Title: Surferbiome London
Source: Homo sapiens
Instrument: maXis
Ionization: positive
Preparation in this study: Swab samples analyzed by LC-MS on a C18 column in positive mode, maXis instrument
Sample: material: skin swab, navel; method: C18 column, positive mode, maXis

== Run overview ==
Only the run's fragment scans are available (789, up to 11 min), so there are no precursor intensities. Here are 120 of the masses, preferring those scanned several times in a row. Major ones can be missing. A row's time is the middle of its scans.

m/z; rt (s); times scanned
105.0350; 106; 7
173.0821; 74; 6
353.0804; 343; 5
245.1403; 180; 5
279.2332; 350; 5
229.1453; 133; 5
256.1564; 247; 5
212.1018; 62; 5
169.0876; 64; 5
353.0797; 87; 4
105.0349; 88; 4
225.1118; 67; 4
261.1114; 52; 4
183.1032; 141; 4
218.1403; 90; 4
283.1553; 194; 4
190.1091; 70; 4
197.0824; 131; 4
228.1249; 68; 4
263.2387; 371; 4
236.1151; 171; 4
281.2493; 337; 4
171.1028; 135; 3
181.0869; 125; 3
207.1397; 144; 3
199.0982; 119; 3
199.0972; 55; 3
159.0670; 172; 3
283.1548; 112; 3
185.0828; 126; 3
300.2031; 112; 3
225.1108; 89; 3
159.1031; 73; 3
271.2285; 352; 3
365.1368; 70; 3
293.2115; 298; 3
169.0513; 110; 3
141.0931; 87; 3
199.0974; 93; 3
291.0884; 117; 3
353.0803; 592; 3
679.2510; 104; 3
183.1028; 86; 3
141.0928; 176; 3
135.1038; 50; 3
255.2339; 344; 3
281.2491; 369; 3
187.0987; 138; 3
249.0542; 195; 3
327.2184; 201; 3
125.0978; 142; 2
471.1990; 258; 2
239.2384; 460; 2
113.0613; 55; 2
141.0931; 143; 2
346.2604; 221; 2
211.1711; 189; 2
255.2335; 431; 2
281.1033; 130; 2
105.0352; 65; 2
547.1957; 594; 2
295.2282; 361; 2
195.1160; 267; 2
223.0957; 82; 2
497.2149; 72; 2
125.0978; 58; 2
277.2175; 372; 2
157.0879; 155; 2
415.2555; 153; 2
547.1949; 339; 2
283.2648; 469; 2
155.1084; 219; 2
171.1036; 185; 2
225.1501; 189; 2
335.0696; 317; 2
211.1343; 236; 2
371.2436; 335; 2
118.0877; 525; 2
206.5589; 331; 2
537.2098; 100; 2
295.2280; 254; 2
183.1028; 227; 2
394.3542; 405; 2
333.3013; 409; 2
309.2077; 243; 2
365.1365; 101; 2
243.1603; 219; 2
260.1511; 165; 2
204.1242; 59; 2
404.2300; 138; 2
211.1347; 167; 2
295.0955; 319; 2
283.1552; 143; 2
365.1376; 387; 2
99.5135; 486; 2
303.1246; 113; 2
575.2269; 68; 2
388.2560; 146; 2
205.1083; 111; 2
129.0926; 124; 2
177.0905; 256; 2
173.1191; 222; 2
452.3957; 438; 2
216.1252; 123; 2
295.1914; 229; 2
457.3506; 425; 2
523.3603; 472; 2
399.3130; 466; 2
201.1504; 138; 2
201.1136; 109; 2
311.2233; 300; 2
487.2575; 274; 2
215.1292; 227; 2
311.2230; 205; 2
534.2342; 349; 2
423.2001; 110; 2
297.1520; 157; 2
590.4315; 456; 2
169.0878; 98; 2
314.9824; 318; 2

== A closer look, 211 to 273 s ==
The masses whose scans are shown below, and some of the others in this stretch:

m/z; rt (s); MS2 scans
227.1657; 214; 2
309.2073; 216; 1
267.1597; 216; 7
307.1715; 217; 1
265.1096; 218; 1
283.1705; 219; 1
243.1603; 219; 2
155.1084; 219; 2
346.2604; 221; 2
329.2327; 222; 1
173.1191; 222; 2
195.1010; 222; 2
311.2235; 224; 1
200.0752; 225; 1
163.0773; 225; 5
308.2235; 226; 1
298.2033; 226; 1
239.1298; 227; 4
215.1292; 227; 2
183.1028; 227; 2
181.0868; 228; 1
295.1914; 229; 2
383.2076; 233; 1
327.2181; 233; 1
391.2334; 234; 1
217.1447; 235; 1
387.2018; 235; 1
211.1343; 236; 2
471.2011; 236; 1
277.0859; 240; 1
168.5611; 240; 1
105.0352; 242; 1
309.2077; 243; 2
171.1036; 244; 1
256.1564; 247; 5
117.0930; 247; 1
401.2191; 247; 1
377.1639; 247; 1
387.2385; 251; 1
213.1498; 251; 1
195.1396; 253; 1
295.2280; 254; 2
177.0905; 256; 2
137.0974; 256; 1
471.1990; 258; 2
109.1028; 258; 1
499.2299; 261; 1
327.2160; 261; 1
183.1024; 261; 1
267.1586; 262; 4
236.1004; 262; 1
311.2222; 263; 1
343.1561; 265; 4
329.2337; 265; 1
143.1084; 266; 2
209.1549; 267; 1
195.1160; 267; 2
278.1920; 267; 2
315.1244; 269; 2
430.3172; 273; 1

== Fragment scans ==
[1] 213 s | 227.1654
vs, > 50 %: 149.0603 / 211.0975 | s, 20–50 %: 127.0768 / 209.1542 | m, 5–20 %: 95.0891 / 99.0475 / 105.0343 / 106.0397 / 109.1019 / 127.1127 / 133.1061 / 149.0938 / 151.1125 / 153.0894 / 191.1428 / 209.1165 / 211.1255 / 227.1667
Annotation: Tentative composition C13H23O3+. A better scan would help confirm this. Much of the strong signal is not assigned to this ion.

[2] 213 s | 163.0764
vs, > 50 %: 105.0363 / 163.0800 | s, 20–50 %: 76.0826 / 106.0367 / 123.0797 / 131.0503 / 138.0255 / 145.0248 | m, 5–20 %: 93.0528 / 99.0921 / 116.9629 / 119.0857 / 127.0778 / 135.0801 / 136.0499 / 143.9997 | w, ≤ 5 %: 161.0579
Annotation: Losses from the precursor: CO to 135.0801, CH4O to 131.0503, CO2 to 119.0857. Fragments with one fitting formula: 135.0801 C9H11O+, 119.0857 C9H11+, 99.0921 C5H11N2+. No confident formula. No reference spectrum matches.

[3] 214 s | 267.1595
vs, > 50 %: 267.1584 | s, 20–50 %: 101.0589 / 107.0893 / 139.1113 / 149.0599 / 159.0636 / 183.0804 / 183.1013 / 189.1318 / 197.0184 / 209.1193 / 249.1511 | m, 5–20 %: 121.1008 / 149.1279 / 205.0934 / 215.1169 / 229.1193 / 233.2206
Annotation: Ion C15H23O4+, likely [M+H]+ of C15H22O4; structure open.

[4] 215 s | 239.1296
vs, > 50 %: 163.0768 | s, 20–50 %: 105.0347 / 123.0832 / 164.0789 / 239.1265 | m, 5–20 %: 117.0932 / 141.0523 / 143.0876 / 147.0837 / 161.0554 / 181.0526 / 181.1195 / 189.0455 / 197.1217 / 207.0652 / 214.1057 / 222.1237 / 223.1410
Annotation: Tentative composition C13H19O4+. The call may need more than this one scan. Much of the strong signal is not assigned to this ion.

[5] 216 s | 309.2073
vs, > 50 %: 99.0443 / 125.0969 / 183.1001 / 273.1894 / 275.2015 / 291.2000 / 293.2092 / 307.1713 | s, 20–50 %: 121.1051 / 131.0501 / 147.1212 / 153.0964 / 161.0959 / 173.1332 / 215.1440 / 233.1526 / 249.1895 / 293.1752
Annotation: Tentative composition C18H29O4+.

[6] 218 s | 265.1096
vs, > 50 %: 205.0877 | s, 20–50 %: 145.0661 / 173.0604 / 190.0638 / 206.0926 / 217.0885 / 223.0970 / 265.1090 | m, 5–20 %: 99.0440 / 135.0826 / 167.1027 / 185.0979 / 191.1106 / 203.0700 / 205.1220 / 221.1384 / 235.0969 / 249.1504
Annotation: Losses from the precursor: CH2O to 235.0969, C2H2O to 223.0970, C2H4O2 to 205.0877. Fragments with one fitting formula: 99.0440 C5H7O2+. No confident formula. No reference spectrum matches.

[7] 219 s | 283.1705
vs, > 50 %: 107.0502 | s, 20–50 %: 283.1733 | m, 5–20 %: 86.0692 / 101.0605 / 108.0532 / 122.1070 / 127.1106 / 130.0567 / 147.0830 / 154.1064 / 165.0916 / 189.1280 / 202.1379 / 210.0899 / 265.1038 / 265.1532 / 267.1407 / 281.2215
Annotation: Tentative composition C19H23O2+. A better scan would help confirm this.

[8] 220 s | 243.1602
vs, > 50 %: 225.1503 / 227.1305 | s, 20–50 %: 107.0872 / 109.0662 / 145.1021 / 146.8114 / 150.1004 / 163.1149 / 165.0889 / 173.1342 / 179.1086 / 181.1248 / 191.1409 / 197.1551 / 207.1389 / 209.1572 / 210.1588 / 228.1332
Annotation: Tentative composition C13H23O4+. A better scan would help confirm this. Much of the strong signal is not assigned to this ion.

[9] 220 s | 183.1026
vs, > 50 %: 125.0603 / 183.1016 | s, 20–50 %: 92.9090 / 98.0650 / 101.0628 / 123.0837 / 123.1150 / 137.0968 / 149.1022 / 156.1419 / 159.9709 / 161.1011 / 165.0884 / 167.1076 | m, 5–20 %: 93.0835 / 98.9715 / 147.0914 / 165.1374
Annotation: Tentative composition C10H15O3+. A better scan would help confirm this. Much of the strong signal is not assigned to this ion.

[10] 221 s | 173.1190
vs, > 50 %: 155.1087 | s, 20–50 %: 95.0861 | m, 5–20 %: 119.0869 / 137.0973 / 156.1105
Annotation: Losses from the precursor: H2O to 155.1087. Fragments with one fitting formula: 95.0861 C7H11+. No confident formula. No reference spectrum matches.

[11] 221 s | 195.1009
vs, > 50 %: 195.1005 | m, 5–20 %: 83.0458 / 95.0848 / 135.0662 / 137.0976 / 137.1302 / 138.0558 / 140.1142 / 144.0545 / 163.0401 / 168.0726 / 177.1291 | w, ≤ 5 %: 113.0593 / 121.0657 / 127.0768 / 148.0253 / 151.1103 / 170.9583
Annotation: Losses from the precursor: CO2 to 151.1103. Fragments with one fitting formula: 95.0848 C7H11+. No confident formula. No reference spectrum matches.

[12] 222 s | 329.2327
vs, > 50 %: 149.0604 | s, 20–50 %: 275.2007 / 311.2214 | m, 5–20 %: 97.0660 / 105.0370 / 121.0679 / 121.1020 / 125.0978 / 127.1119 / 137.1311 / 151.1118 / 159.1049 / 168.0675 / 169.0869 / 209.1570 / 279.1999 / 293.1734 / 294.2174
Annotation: Tentative composition C18H33O5+.

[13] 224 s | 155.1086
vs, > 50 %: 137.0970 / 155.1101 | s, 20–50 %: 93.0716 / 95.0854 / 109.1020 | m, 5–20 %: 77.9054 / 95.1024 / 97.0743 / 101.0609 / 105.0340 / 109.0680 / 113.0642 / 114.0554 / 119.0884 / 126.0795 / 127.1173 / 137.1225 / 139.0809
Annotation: Losses from the precursor: H2O to 137.0970, CH2O2 to 109.1020. No confident formula. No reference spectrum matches.

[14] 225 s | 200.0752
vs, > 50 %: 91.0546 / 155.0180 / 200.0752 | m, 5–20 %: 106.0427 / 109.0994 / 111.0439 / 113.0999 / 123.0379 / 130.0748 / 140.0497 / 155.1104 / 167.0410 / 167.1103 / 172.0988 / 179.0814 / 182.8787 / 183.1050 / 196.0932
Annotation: Fragments with one fitting formula: 111.0439 C6H7O2+, 91.0546 C7H7+. Often a marker: 91.0546 (benzyl or tropylium); isomers are possible. No confident formula. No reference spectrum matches.

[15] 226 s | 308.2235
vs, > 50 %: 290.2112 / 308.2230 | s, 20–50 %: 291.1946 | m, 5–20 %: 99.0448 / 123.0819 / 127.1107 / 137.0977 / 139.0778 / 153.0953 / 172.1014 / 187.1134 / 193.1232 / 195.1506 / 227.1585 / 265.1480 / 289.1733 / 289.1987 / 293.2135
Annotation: Tentative composition C18H30NO3+.

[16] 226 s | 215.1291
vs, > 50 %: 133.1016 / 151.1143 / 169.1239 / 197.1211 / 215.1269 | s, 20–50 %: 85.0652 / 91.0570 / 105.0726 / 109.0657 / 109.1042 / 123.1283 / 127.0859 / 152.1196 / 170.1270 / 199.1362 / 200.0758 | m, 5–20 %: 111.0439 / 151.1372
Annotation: Ion formula C11H19O4+; adduct and structure open. A better scan would help confirm this. Much of the strong signal is not assigned to this ion.

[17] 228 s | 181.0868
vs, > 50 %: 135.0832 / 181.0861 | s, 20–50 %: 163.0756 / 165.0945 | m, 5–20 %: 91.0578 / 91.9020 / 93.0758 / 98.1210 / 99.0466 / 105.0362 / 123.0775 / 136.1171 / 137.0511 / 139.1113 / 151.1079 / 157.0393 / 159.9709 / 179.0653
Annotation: Ion formula C10H13O3+; adduct and structure open. A better scan would help confirm this.

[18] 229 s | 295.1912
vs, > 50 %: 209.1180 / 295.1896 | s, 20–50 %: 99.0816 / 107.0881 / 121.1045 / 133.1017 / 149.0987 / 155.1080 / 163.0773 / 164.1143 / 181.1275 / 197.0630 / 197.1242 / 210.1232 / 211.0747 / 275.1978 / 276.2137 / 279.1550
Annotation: Ion formula C17H27O4+; adduct and structure open. A better scan would help confirm this. Much of the strong signal is not assigned to this ion.

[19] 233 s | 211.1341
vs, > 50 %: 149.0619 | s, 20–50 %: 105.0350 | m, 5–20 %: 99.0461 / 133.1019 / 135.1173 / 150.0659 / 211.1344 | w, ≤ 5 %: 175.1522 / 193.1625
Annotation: Tentative composition C12H19O3+. A better scan would help confirm this. Much of the strong signal is not assigned to this ion.

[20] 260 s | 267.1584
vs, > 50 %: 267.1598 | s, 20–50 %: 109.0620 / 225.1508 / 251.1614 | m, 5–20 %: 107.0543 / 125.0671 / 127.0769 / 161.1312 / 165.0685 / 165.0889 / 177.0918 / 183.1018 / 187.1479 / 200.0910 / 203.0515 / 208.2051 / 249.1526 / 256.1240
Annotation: Tentative composition C15H23O4+. A better scan would help confirm this. Much of the strong signal is not assigned to this ion.

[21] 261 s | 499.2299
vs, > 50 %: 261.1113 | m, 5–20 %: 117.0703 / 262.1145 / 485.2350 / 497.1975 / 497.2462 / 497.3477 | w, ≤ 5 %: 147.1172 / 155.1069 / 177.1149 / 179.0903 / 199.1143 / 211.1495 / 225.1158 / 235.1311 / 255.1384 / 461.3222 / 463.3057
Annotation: Tentative composition C26H36NaO8+.
Peak formulas, by exact mass: 261.1113 C15H17O4+; 255.1384 C17H19O2+; 235.1311 C14H19O3+; 179.0903 C7H15O5+; 155.1069 C9H15O2+; 147.1172 C11H15+; 117.0703 C9H9+

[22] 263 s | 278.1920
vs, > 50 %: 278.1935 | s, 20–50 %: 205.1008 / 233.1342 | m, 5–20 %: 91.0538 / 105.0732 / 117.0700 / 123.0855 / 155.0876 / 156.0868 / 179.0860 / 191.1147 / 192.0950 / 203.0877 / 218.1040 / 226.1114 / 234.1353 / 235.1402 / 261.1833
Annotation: Fragments with one fitting formula: 117.0700 C9H9+, 91.0538 C7H7+. Often a marker: 91.0538 (benzyl or tropylium); isomers are possible. No confident formula. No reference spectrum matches.

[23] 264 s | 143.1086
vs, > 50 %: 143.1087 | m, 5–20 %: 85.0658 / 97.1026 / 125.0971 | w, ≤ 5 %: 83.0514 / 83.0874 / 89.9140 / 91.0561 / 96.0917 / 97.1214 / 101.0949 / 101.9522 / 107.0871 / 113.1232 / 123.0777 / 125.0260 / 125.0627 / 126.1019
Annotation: Losses from the precursor: H2O to 125.0971, 2 H2O to 107.0871, CH2O2 to 97.1026, C2H4O2 to 83.0874. No confident formula. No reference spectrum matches.

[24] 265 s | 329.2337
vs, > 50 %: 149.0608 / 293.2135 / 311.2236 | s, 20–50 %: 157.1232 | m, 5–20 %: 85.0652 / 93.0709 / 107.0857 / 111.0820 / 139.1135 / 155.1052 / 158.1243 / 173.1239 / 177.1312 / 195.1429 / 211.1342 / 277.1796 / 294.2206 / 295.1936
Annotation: Ion formula C18H33O5+; adduct and structure open. A better scan would help confirm this.

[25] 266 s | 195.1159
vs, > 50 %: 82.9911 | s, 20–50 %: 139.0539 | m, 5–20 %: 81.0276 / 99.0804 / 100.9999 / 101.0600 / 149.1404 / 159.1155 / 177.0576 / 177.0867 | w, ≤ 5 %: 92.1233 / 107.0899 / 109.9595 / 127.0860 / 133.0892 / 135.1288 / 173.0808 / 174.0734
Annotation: Tentative composition C8H20O3P+. The call may need more than this one scan. Much of the strong signal is not assigned to this ion.

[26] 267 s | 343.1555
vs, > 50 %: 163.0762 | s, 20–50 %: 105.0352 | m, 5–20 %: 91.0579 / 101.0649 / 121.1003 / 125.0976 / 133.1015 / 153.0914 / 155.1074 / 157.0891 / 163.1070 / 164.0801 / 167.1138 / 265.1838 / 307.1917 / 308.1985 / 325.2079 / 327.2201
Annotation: Tentative composition C20H23O5+.

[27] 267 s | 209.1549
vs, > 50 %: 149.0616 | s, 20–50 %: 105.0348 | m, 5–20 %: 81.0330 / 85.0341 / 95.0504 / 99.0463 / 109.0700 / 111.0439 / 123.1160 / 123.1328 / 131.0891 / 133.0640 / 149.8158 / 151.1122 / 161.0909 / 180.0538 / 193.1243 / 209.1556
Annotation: Tentative composition C13H21O2+. A better scan would help confirm this. Much of the strong signal is not assigned to this ion.

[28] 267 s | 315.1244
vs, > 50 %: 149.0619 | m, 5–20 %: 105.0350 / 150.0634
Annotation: Tentative composition C18H19O5+. A better scan would help confirm this. Much of the strong signal is not assigned to this ion.

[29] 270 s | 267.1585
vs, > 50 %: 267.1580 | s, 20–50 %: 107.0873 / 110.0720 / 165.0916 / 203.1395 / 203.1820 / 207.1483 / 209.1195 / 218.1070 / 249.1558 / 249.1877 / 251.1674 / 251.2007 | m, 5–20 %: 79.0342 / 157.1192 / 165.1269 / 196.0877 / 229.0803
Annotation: Tentative composition C15H23O4+. A better scan would help confirm this. Much of the strong signal is not assigned to this ion.

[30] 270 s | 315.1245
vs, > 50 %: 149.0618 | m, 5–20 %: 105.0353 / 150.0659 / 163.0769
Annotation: Tentative composition C18H19O5+. A better scan would help confirm this. Much of the strong signal is not assigned to this ion.

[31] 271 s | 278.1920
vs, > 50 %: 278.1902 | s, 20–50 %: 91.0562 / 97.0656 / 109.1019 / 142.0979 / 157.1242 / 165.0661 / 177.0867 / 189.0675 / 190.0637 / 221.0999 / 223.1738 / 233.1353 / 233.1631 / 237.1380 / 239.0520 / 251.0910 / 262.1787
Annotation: Tentative composition C20H24N+. A better scan would help confirm this. Much of the strong signal is not assigned to this ion.

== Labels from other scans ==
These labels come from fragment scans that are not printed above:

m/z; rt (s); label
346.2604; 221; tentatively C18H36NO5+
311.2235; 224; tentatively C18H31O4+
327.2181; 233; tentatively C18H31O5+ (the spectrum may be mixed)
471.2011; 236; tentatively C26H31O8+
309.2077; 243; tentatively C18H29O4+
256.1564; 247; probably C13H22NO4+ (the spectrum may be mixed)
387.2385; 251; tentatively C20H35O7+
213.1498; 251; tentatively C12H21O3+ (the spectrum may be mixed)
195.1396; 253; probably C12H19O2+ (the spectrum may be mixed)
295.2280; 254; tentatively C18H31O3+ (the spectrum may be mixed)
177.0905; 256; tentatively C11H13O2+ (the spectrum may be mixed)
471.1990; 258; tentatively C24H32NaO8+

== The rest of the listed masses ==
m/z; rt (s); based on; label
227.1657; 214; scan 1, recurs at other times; tentatively C13H23O3+ (the spectrum may be mixed) (perhaps background, or a peak's tail)
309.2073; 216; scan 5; tentatively C18H29O4+
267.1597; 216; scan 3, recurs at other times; probably C15H22O4 [M+H]+ (perhaps background, or a peak's tail)
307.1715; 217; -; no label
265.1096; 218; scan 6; no label
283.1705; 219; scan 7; tentatively C19H23O2+
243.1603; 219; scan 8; tentatively C13H23O4+ (the spectrum may be mixed)
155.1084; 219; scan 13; no label
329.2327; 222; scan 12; tentatively C18H33O5+
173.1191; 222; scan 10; no label
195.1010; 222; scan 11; no label
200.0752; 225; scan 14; no label
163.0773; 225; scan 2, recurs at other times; no label (perhaps background, or a peak's tail)
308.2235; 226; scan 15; tentatively C18H30NO3+
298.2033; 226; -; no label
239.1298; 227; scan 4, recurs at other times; tentatively C13H19O4+ (the spectrum may be mixed) (perhaps background, or a peak's tail)
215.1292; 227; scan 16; probably C11H19O4+ (the spectrum may be mixed)
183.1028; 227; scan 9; tentatively C10H15O3+ (the spectrum may be mixed)
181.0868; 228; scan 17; probably C10H13O3+
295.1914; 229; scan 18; probably C17H27O4+ (the spectrum may be mixed)
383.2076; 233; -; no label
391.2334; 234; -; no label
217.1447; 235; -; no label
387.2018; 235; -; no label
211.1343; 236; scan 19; tentatively C12H19O3+ (the spectrum may be mixed)
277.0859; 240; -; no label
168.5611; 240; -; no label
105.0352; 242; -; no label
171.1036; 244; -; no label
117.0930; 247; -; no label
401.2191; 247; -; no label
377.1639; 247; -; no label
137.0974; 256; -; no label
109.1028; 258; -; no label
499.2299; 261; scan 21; tentatively C26H36NaO8+
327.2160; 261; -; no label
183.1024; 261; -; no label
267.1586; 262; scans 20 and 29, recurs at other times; tentatively C15H23O4+ (the spectrum may be mixed) (perhaps background, or a peak's tail)
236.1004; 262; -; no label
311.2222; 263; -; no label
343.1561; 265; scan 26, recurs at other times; tentatively C20H23O5+ (perhaps background, or a peak's tail)
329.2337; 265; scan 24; probably C18H33O5+
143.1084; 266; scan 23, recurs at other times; no label (perhaps background, or a peak's tail)
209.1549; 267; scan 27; tentatively C13H21O2+ (the spectrum may be mixed)
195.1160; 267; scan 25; tentatively C8H20O3P+ (the spectrum may be mixed)
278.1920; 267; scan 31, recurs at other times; tentatively C20H24N+ (the spectrum may be mixed) (perhaps background, or a peak's tail)
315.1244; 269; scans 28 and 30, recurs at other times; tentatively C18H19O5+ (the spectrum may be mixed) (perhaps background, or a peak's tail)
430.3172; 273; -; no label